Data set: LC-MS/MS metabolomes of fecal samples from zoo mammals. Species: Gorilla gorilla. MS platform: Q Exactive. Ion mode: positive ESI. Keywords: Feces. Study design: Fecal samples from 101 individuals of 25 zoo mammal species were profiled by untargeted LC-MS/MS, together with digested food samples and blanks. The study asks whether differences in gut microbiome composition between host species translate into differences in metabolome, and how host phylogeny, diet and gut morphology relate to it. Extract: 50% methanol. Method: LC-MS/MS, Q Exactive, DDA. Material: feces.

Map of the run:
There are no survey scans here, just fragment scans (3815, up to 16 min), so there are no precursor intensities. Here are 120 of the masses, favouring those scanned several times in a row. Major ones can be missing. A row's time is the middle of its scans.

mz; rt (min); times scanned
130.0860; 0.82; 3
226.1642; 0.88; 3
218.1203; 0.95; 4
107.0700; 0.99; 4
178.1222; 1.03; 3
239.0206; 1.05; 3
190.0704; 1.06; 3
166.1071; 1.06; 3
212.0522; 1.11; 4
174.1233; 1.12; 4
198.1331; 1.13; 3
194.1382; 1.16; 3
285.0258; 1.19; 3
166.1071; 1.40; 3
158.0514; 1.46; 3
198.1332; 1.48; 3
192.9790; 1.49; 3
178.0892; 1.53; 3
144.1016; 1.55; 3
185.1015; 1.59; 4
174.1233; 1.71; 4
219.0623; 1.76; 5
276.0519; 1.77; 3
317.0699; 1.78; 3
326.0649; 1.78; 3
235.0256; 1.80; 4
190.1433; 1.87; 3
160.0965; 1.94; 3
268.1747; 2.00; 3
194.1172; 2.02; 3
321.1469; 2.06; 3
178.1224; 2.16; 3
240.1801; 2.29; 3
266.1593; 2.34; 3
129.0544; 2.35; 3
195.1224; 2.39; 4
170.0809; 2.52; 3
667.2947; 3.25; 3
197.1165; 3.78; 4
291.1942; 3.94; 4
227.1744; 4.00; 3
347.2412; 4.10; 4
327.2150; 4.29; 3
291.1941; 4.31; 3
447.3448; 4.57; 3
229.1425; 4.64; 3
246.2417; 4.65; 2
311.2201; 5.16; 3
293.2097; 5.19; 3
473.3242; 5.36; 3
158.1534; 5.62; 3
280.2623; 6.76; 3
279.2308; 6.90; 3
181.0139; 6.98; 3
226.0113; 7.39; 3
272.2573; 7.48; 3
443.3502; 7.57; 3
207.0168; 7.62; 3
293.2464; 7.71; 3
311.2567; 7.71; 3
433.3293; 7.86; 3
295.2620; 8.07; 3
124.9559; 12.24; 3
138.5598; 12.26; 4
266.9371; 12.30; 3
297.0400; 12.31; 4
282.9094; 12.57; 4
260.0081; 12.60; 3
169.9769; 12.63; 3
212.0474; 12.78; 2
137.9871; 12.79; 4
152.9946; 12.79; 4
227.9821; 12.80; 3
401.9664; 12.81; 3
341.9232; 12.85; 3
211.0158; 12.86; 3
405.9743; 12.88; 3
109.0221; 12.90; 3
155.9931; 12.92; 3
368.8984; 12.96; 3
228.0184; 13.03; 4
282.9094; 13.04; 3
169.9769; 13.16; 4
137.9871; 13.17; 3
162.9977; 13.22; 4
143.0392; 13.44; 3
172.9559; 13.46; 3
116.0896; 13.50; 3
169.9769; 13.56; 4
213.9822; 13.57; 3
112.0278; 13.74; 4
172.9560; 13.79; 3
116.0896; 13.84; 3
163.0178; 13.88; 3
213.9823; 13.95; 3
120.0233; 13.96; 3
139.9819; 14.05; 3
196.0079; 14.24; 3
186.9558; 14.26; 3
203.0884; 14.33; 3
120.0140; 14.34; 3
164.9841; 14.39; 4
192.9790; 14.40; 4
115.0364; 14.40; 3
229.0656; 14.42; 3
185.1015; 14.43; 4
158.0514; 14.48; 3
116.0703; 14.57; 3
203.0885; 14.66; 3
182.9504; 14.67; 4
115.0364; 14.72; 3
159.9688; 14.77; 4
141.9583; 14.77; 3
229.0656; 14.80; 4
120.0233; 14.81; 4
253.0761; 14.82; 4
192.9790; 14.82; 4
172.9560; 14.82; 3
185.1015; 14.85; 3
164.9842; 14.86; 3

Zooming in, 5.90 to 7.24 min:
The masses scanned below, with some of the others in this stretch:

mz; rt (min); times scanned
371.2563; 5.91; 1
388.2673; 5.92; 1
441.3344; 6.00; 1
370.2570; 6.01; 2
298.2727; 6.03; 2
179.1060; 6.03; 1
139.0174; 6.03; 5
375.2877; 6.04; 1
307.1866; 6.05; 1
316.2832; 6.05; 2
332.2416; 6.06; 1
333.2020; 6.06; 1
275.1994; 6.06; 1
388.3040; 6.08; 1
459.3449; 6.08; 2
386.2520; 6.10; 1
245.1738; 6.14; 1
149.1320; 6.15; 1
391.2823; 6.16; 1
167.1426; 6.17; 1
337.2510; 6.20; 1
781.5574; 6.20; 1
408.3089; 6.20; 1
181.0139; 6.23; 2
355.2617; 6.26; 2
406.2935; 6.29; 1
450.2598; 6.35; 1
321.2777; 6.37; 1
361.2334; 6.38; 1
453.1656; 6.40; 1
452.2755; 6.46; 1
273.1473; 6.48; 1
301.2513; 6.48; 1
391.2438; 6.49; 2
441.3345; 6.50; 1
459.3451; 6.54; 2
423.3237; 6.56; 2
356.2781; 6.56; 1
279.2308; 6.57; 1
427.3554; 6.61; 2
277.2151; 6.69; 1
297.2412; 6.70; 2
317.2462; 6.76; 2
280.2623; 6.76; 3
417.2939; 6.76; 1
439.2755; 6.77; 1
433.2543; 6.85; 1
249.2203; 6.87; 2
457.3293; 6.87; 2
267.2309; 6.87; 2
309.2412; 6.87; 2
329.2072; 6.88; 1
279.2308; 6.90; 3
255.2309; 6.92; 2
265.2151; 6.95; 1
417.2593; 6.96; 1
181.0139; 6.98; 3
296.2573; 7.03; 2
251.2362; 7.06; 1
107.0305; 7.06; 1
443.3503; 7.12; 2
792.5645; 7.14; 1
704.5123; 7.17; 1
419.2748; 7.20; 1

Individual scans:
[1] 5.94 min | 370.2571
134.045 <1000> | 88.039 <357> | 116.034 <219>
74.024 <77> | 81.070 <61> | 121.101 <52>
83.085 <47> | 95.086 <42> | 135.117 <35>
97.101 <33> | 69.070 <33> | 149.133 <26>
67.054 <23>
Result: C20H36NO5+; most likely C20H35NO5 as [M+H]+. No structure assigned. Likely class: Carboxylic acids and derivatives.
Peak assignments:
  74.024 C2H4NO2+
  81.070 C6H9+
  83.085 C6H11+
  88.039 C3H6NO2+
  95.086 C7H11+
  116.034 C4H6NO3+
  121.101 C9H13+
  134.045 C4H8NO4+

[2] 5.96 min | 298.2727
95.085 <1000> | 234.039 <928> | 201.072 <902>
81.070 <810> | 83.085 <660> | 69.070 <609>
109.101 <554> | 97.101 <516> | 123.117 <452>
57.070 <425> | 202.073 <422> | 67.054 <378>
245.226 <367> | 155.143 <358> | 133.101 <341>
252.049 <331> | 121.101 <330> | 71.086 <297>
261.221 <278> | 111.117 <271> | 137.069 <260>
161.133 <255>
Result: C18H36NO2+; most likely C18H32O2 as [M+NH4]+. No structure assigned.
Peak assignments:
  57.070 C4H9+
  67.054 C5H7+
  69.070 C5H9+
  71.086 C5H11+
  81.070 C6H9+
  83.085 C6H11+
  95.085 C7H11+
  97.101 C7H13+
  109.101 C8H13+
  111.117 C8H15+
  121.101 C9H13+
  123.117 C9H15+
  133.101 C10H13+
  155.143 C10H19O+
  161.133 C12H17+
  245.226 C18H29+ loss of 2 H2O + NH3

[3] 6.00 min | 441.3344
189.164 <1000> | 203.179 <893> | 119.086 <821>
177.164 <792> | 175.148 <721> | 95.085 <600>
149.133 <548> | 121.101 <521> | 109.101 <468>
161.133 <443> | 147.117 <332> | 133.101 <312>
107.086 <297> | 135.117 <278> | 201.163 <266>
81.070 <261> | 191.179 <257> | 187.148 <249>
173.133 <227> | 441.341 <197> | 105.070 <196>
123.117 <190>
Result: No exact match. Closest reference: Obeticholic acid, CCC1C(O)C2C3CCC(C(C)CCC(=O)O)C3(C)CCC2C2(C)CCC(O)CC12 ([M+H-2H2O]+ 385.3101), shifted by +56.0262 (+C3H4O). That gives C29H45O3+. The formula is firmer than the structure.
Peak assignments:
  81.070 C6H9+
  95.085 C7H11+
  105.070 C8H9+
  107.086 C8H11+
  109.101 C8H13+
  119.086 C9H11+
  121.101 C9H13+
  123.117 C9H15+
  133.101 C10H13+
  135.117 C10H15+
  147.117 C11H15+
  149.133 C11H17+
  161.133 C12H17+
  173.133 C13H17+
  175.148 C13H19+
  177.164 C13H21+
  187.148 C14H19+
  189.164 C14H21+
  191.179 C14H23+
  201.163 C15H21+
  203.179 C15H23+
  441.341 C29H45O3+ (precursor)

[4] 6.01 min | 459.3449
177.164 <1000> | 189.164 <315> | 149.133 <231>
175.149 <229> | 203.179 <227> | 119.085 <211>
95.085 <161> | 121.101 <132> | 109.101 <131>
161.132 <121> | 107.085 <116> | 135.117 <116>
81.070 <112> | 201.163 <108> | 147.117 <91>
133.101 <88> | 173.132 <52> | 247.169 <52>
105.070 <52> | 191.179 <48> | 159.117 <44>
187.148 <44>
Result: The ion is C29H47O4+. Likely class: Prenol lipids.
Peak assignments:
  81.070 C6H9+
  95.085 C7H11+
  105.070 C8H9+
  107.085 C8H11+
  109.101 C8H13+
  119.085 C9H11+
  121.101 C9H13+
  133.101 C10H13+
  135.117 C10H15+
  147.117 C11H15+
  149.133 C11H17+
  159.117 C12H15+
  161.132 C12H17+
  173.132 C13H17+
  175.149 C13H19+
  177.164 C13H21+
  187.148 C14H19+
  189.164 C14H21+
  191.179 C14H23+
  201.163 C15H21+
  203.179 C15H23+
  247.169 C16H23O2+

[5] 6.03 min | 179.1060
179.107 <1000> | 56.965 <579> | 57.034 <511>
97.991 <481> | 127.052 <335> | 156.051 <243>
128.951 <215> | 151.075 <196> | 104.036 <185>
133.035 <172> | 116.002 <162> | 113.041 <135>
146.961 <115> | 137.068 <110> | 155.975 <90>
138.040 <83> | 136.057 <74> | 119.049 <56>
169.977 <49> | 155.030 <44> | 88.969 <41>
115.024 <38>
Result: Tentative composition C11H15O2+. This spectrum alone may not be enough to confirm it. Much of the strong signal is not assigned to this ion.

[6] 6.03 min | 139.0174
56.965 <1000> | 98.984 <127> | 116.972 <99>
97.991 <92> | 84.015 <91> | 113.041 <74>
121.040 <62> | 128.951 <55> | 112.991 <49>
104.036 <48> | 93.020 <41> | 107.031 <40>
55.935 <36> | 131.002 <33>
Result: Likely calcium adduct ion: CaC4H7N2O+.

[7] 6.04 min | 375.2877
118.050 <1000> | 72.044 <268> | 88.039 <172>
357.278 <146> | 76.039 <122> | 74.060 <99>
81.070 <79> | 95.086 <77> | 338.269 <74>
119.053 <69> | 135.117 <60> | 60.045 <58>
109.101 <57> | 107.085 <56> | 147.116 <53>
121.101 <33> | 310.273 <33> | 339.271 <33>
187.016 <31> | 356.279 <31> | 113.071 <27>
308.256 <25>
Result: The ion is C24H39O3+. A better scan would help confirm this. Much of the strong signal is not assigned to this ion.

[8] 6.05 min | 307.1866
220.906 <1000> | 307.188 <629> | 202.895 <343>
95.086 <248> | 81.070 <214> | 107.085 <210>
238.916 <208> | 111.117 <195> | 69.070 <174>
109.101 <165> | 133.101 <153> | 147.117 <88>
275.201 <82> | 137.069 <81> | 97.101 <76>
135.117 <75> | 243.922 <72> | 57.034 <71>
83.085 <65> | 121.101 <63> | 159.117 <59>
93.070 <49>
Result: The ion is C16H28NaO4+. Another ion of the same compound would help confirm this.

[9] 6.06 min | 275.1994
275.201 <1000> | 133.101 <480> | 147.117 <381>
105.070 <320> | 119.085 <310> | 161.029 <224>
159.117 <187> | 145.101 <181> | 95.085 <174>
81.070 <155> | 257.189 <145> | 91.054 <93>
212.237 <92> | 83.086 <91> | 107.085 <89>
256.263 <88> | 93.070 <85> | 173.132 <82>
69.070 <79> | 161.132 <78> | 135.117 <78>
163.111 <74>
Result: The ion is C18H27O2+. Likely class: Fatty Acyls.
Peak assignments:
  69.070 C5H9+
  81.070 C6H9+
  83.086 C6H11+
  91.054 C7H7+
  93.070 C7H9+
  95.085 C7H11+
  105.070 C8H9+
  107.085 C8H11+
  119.085 C9H11+
  133.101 C10H13+
  135.117 C10H15+
  145.101 C11H13+
  147.117 C11H15+
  159.117 C12H15+
  161.132 C12H17+
  163.111 C11H15O+
  173.132 C13H17+
  257.189 C18H25O+ loss of H2O
  275.201 C18H27O2+ (precursor)

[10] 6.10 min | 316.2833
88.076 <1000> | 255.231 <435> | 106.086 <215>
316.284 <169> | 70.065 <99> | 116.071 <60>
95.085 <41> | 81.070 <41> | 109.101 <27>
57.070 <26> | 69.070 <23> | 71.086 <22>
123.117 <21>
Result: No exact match. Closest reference: Lauryl diethanolamide, CCCCCCCCCCCC(=O)N(CCO)CCO ([M+H]+ 288.2533), shifted by +28.0313 (+C2H4). That gives C18H37NO3 ([M+H]+). Likely change: C2H4 more (chain two carbons longer, or two methyls). The link is tentative.
Peak assignments:
  57.070 C4H9+
  69.070 C5H9+
  70.065 C4H8N+
  71.086 C5H11+
  81.070 C6H9+
  88.076 C4H10NO+
  95.085 C7H11+
  106.086 C4H12NO2+
  109.101 C8H13+
  123.117 C9H15+
  255.231 C16H31O2+ loss of C2H7NO
  316.284 C18H38NO3+ (precursor)

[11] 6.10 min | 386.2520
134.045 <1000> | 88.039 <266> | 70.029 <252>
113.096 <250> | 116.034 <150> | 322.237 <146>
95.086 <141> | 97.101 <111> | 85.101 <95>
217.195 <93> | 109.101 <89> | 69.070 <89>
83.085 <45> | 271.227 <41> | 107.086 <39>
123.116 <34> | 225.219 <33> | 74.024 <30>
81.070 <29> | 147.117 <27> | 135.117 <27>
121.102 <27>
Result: C20H36NO6+; most likely C20H35NO6 as [M+H]+. No structure assigned.
Peak assignments:
  69.070 C5H9+
  70.029 C3H4NO+
  83.085 C6H11+
  85.101 C6H13+
  88.039 C3H6NO2+
  95.086 C7H11+
  97.101 C7H13+
  109.101 C8H13+
  113.096 C7H13O+
  116.034 C4H6NO3+
  134.045 C4H8NO4+
  217.195 C16H25+
  271.227 C16H31O3+
  322.237 C19H32NO3+ loss of CH2O2 + H2O
Ranked candidates for C20H35NO6 [M+H]+:
  CCCCCCC(=O)CCCCCCCCC(=O)NC(CC(=O)O)C(=O)O (in silico), p=0.20
  none of these, p=0.80

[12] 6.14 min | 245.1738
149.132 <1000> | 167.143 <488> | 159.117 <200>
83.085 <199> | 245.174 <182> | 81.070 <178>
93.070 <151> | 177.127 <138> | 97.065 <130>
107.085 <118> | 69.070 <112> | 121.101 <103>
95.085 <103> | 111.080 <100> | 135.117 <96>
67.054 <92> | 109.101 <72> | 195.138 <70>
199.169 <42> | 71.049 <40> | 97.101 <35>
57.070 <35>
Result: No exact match. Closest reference: Dodecanedioic acid, O=C(O)CCCCCCCCCCC(=O)O ([M+H]+ 231.1591), shifted by +14.0157 (+CH2). Ion C13H25O4+, neutral C13H24O4. Reads as one more CH2 (methylated form or homolog).
Peak assignments:
  57.070 C4H9+
  67.054 C5H7+
  69.070 C5H9+
  71.049 C4H7O+
  81.070 C6H9+
  83.085 C6H11+
  93.070 C7H9+
  95.085 C7H11+
  97.065 C6H9O+
  97.101 C7H13+
  107.085 C8H11+
  109.101 C8H13+
  111.080 C7H11O+
  121.101 C9H13+
  135.117 C10H15+
  149.132 C11H17+
  159.117 C12H15+
  167.143 C11H19O+ loss of C2H6O3
  177.127 C12H17O+
  195.138 C12H19O2+
  199.169 C12H23O2+ loss of CH2O2
  245.174 C13H25O4+ (precursor)

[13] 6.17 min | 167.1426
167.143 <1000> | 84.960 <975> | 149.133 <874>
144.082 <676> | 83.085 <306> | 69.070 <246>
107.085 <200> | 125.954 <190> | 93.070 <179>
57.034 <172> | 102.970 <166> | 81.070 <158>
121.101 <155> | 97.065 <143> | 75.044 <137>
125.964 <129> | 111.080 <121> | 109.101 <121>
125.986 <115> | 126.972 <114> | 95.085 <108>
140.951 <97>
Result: The ion is C11H19O+.
Peak assignments:
  57.034 C3H5O+
  69.070 C5H9+ loss of C6H10O
  81.070 C6H9+ loss of C5H10O
  83.085 C6H11+ loss of C5H8O
  93.070 C7H9+ loss of C4H10O
  95.085 C7H11+ loss of C4H8O
  97.065 C6H9O+ loss of C5H10
  107.085 C8H11+ loss of C3H8O
  109.101 C8H13+ loss of C3H6O
  111.080 C7H11O+ loss of C4H8
  121.101 C9H13+ loss of C2H6O
  149.133 C11H17+ loss of H2O
  167.143 C11H19O+ (precursor)

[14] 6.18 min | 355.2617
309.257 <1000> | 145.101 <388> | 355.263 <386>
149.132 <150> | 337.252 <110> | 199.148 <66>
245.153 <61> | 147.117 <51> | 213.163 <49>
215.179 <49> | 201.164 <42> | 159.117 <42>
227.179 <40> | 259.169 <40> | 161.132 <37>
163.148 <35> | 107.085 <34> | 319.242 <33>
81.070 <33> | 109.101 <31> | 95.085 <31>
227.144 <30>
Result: The ion is C24H35O2+. Possibly formed in the source.
Peak assignments:
  145.101 C11H13+
  147.117 C11H15+
  149.132 C11H17+
  159.117 C12H15+
  199.148 C15H19+
  201.164 C15H21+
  213.163 C16H21+
  215.179 C16H23+
  245.153 C16H21O2+
  309.257 C23H33+ loss of CH2O2
  337.252 C24H33O+ loss of H2O
  355.263 C24H35O2+ (precursor)

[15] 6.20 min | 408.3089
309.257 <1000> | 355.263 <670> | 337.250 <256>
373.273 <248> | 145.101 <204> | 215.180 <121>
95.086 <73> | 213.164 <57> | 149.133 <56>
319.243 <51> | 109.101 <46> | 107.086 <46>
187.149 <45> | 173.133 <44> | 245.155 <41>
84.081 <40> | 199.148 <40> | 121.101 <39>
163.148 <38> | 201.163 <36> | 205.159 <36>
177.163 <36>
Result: [M+NH4]+ of C24H38O4. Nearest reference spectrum 12-Ketolithocholic acid, CC(CCC(=O)O)C1CCC2C3CCC4CC(O)CCC4(C)C3CC(=O)C12C; the fit is partial, so an isomer is as likely. Class: Lipids and lipid-like molecules / Steroids and steroid derivatives.
Peak assignments:
  107.086 C8H11+
  109.101 C8H13+
  309.257 C23H33+
  355.263 C24H35O2+ loss of 2 H2O + NH3
  373.273 C24H37O3+ loss of H2O + NH3

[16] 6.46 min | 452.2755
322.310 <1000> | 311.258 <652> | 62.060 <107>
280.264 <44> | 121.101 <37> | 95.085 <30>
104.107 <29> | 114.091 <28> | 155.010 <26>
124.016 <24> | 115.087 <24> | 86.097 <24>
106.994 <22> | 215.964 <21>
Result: lysophosphatidylethanolamine; LPE 16:1; C21H42NO7P; [M+H]+.
Peak assignments:
  62.060 C2H8NO+
  280.264 C18H34NO+
  311.258 C19H35O3+

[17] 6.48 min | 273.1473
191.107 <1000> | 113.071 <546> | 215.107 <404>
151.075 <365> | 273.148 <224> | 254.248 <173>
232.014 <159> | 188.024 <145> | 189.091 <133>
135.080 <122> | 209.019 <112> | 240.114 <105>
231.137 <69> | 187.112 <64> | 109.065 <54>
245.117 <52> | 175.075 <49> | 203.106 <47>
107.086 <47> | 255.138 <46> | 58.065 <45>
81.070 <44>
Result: Small ions: 135.080 C9H11O+, 113.071 C5H9N2O+, 109.065 C7H9O+.

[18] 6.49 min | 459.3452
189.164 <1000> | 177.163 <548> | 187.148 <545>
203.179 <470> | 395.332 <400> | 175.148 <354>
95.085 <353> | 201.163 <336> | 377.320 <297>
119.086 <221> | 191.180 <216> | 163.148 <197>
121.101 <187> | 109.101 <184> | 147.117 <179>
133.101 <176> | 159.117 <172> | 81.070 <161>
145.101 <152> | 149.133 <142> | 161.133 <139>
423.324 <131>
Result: C29H47O4+; most likely C29H46O4 as [M+H]+. No structure assigned. Likely class: Prenol lipids.
Peak assignments:
  81.070 C6H9+
  95.085 C7H11+
  109.101 C8H13+
  119.086 C9H11+
  121.101 C9H13+
  133.101 C10H13+
  145.101 C11H13+
  147.117 C11H15+
  149.133 C11H17+
  159.117 C12H15+
  161.133 C12H17+
  163.148 C12H19+
  175.148 C13H19+
  177.163 C13H21+
  187.148 C14H19+
  189.164 C14H21+
  191.180 C14H23+
  201.163 C15H21+
  203.179 C15H23+
  377.320 C28H41+
  395.332 C28H43O+ loss of CH2O2 + H2O
  423.324 C29H43O2+ loss of 2 H2O

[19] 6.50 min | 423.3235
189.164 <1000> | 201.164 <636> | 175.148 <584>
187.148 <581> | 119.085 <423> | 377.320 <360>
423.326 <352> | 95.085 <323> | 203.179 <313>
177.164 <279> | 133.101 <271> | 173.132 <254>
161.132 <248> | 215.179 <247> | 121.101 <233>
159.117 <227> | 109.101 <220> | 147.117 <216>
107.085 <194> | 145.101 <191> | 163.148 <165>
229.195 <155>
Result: Elutes with scan 18, and together they fit one molecule, C29H46O4, as [M+H]+ there and [M+H-2H2O]+ here. The ion is then C29H43O2+.
Peak assignments:
  95.085 C7H11+
  107.085 C8H11+
  109.101 C8H13+
  119.085 C9H11+
  121.101 C9H13+
  133.101 C10H13+
  145.101 C11H13+
  147.117 C11H15+
  159.117 C12H15+
  161.132 C12H17+
  163.148 C12H19+
  173.132 C13H17+
  175.148 C13H19+
  177.164 C13H21+
  187.148 C14H19+
  189.164 C14H21+
  201.164 C15H21+
  203.179 C15H23+
  215.179 C16H23+
  229.195 C17H25+
  377.320 C28H41+ loss of CH2O2
  423.326 C29H43O2+ (precursor)

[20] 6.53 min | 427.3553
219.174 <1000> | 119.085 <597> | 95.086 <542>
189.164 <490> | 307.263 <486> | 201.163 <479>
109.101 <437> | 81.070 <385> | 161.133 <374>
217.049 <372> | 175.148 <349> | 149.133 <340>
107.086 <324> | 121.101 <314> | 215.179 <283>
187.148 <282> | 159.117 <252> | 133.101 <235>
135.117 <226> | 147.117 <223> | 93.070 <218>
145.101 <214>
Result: The ion is C29H47O2+. Likely class: Prenol lipids.
Peak assignments:
  81.070 C6H9+
  93.070 C7H9+
  95.086 C7H11+
  107.086 C8H11+
  109.101 C8H13+
  119.085 C9H11+
  121.101 C9H13+
  133.101 C10H13+
  135.117 C10H15+
  145.101 C11H13+
  147.117 C11H15+
  149.133 C11H17+
  159.117 C12H15+
  161.133 C12H17+
  175.148 C13H19+
  187.148 C14H19+
  189.164 C14H21+
  201.163 C15H21+
  215.179 C16H23+
  219.174 C15H23O+
  307.263 C20H35O2+

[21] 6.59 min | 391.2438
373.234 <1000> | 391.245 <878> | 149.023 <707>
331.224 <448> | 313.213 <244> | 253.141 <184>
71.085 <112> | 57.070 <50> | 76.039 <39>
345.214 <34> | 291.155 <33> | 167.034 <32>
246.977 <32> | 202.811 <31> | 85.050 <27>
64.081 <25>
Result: C21H36NaO5+; most likely C21H36O5 as [M+Na]+. No structure assigned.
Peak assignments:
  57.070 C4H9+
  71.085 C5H11+
  149.023 C8H5O3+
  253.141 C12H22NaO4+
  313.213 C19H30NaO2+ loss of C2H6O3
  331.224 C19H32NaO3+ loss of C2H4O2
  373.234 C21H34NaO4+ loss of H2O
  391.245 C21H36NaO5+ (precursor)
Ranked candidates for C21H36O5 [M+Na]+:
  Carboprost, CCCCCC(C)(O)C=CC1C(O)CC(O)C1CC=CCCCC(=O)O, p=0.17
  none of these, p=0.83

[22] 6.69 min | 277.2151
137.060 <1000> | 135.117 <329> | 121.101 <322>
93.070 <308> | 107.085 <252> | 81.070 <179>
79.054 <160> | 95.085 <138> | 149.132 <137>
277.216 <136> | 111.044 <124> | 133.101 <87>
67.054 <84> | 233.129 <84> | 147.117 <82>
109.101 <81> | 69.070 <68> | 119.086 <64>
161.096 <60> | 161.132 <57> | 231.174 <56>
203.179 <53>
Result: The ion is C18H29O2+. Likely class: Fatty Acyls.
Peak assignments:
  67.054 C5H7+
  69.070 C5H9+
  79.054 C6H7+
  81.070 C6H9+
  93.070 C7H9+
  95.085 C7H11+
  107.085 C8H11+
  109.101 C8H13+
  111.044 C6H7O2+
  119.086 C9H11+
  121.101 C9H13+
  133.101 C10H13+
  135.117 C10H15+
  137.060 C8H9O2+
  147.117 C11H15+
  149.132 C11H17+
  161.096 C11H13O+
  161.132 C12H17+
  203.179 C15H23+ loss of C3H6O2
  231.174 C16H23O+ loss of C2H6O
  277.216 C18H29O2+ (precursor)

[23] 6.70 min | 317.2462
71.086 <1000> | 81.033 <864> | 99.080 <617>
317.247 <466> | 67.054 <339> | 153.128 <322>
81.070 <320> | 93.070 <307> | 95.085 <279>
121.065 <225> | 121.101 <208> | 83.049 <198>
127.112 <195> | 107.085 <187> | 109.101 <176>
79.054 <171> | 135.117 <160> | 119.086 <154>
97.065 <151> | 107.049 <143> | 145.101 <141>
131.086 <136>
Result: The ion is C21H33O2+.
Peak assignments:
  67.054 C5H7+
  71.086 C5H11+
  79.054 C6H7+
  81.033 C5H5O+
  81.070 C6H9+
  83.049 C5H7O+
  93.070 C7H9+
  95.085 C7H11+
  97.065 C6H9O+
  99.080 C6H11O+
  107.049 C7H7O+
  107.085 C8H11+
  109.101 C8H13+
  119.086 C9H11+
  121.065 C8H9O+
  121.101 C9H13+
  127.112 C8H15O+
  131.086 C10H11+
  135.117 C10H15+
  145.101 C11H13+
  153.128 C10H17O+
  317.247 C21H33O2+ (precursor)

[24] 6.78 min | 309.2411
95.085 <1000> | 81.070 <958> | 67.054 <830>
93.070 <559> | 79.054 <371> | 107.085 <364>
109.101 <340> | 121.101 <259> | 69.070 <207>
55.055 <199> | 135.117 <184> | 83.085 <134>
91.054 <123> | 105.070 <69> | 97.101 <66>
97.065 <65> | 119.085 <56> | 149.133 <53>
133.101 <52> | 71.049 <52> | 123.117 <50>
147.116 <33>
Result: The ion is C19H33O3+.
Peak assignments:
  55.055 C4H7+
  67.054 C5H7+
  69.070 C5H9+
  71.049 C4H7O+
  79.054 C6H7+
  81.070 C6H9+
  83.085 C6H11+
  91.054 C7H7+
  93.070 C7H9+
  95.085 C7H11+
  97.065 C6H9O+
  97.101 C7H13+
  105.070 C8H9+
  107.085 C8H11+
  109.101 C8H13+
  119.085 C9H11+
  121.101 C9H13+
  123.117 C9H15+
  133.101 C10H13+
  135.117 C10H15+
  149.133 C11H17+

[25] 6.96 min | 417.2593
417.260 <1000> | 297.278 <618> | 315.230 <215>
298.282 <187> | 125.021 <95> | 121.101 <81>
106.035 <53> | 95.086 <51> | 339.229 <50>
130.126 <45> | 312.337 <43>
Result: Small ions: 121.101 C9H13+, 95.086 C7H11+.

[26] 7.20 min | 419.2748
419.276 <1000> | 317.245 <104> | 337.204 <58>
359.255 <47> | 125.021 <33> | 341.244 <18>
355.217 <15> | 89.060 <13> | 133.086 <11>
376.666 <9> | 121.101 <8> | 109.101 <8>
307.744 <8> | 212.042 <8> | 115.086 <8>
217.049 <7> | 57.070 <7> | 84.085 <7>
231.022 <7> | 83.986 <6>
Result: Tentative composition C23H40NaO5+.
Peak assignments:
  57.070 C4H9+
  109.101 C8H13+
  121.101 C9H13+
  125.021 C4H6NaO3+
  317.245 C19H34NaO2+
  341.244 C21H34NaO2+ loss of C2H6O3
  359.255 C21H36NaO3+ loss of C2H4O2
  419.276 C23H40NaO5+ (precursor)

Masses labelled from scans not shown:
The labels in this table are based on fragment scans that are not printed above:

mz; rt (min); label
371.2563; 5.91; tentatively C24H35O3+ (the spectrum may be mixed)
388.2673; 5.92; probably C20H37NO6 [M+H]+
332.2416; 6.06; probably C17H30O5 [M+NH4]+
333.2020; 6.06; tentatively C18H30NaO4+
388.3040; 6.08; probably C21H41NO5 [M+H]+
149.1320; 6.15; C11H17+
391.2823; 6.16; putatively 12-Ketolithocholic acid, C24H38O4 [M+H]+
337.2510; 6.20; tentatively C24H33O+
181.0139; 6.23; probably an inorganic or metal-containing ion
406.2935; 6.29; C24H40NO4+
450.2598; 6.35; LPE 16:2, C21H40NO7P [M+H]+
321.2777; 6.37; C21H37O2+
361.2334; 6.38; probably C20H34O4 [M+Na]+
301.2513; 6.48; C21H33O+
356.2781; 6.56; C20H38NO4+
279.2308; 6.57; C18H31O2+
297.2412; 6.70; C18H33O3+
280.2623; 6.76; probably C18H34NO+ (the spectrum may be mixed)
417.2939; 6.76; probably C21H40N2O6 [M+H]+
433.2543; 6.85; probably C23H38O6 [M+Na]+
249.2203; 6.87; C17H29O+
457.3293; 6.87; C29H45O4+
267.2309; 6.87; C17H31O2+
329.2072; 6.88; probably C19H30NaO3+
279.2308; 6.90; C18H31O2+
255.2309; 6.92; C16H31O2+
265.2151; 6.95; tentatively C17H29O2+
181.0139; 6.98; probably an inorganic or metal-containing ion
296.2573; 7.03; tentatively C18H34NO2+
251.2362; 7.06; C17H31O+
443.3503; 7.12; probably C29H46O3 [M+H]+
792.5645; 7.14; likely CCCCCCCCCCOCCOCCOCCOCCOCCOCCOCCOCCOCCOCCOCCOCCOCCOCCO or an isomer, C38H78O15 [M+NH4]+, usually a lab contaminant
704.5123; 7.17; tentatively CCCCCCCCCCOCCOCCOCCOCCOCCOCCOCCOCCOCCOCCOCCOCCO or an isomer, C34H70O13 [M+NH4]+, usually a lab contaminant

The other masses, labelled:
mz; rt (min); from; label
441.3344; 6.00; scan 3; C29H45O3+
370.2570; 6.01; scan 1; probably C20H35NO5 [M+H]+
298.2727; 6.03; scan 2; probably C18H32O2 [M+NH4]+
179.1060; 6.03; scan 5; tentatively C11H15O2+ (the spectrum may be mixed)
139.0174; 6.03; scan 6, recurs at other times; probably a calcium adduct ion (perhaps background, or a peak's tail)
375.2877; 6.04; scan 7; probably C24H39O3+ (the spectrum may be mixed)
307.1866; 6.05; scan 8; probably C16H28NaO4+
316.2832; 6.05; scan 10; probably C18H37NO3 [M+H]+
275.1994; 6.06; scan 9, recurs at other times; C18H27O2+ (perhaps background, or a peak's tail)
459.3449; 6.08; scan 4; C29H47O4+
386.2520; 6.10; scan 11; probably C20H35NO6 [M+H]+
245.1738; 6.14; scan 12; probably C13H24O4 [M+H]+
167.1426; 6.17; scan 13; C11H19O+
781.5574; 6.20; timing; probably [2M+H]+ of the molecule that gives 391.2823 (putatively 12-Ketolithocholic acid)
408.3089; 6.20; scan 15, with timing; probably [M+NH4]+ of the molecule that gives 391.2823 (putatively 12-Ketolithocholic acid)
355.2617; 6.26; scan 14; C24H35O2+
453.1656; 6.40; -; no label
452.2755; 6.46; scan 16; LPE 16:1, C21H42NO7P [M+H]+
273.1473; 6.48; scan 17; no label
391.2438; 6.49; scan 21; probably C21H36O5 [M+Na]+
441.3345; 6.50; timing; probably [M+H-H2O]+ of the molecule that gives 459.3451 (C29H46O4)
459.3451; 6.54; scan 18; probably C29H46O4 [M+H]+
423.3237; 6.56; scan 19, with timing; probably [M+H-2H2O]+ of the molecule that gives 459.3451 (C29H46O4)
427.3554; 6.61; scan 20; C29H47O2+
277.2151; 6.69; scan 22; C18H29O2+
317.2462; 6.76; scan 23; C21H33O2+
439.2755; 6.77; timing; probably [M+Na]+ of the molecule that gives 417.2939 (C21H40N2O6)
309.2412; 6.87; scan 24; C19H33O3+
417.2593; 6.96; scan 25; no label
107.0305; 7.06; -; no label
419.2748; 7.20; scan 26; tentatively C23H40NaO5+

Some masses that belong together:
- At 6.16 min, 3 masses probably come from one molecule, putatively 12-Ketolithocholic acid (C24H38O4): 391.2823 [M+H]+, 408.3089 [M+NH4]+ and 781.5574 [2M+H]+.
- At 6.54 min, 3 masses probably come from one molecule, C29H46O4: 459.3451 [M+H]+, 441.3345 [M+H-H2O]+ and 423.3237 [M+H-2H2O]+.
- At 6.76 min, 2 masses probably come from one molecule, C21H40N2O6: 417.2939 [M+H]+ and 439.2755 [M+Na]+.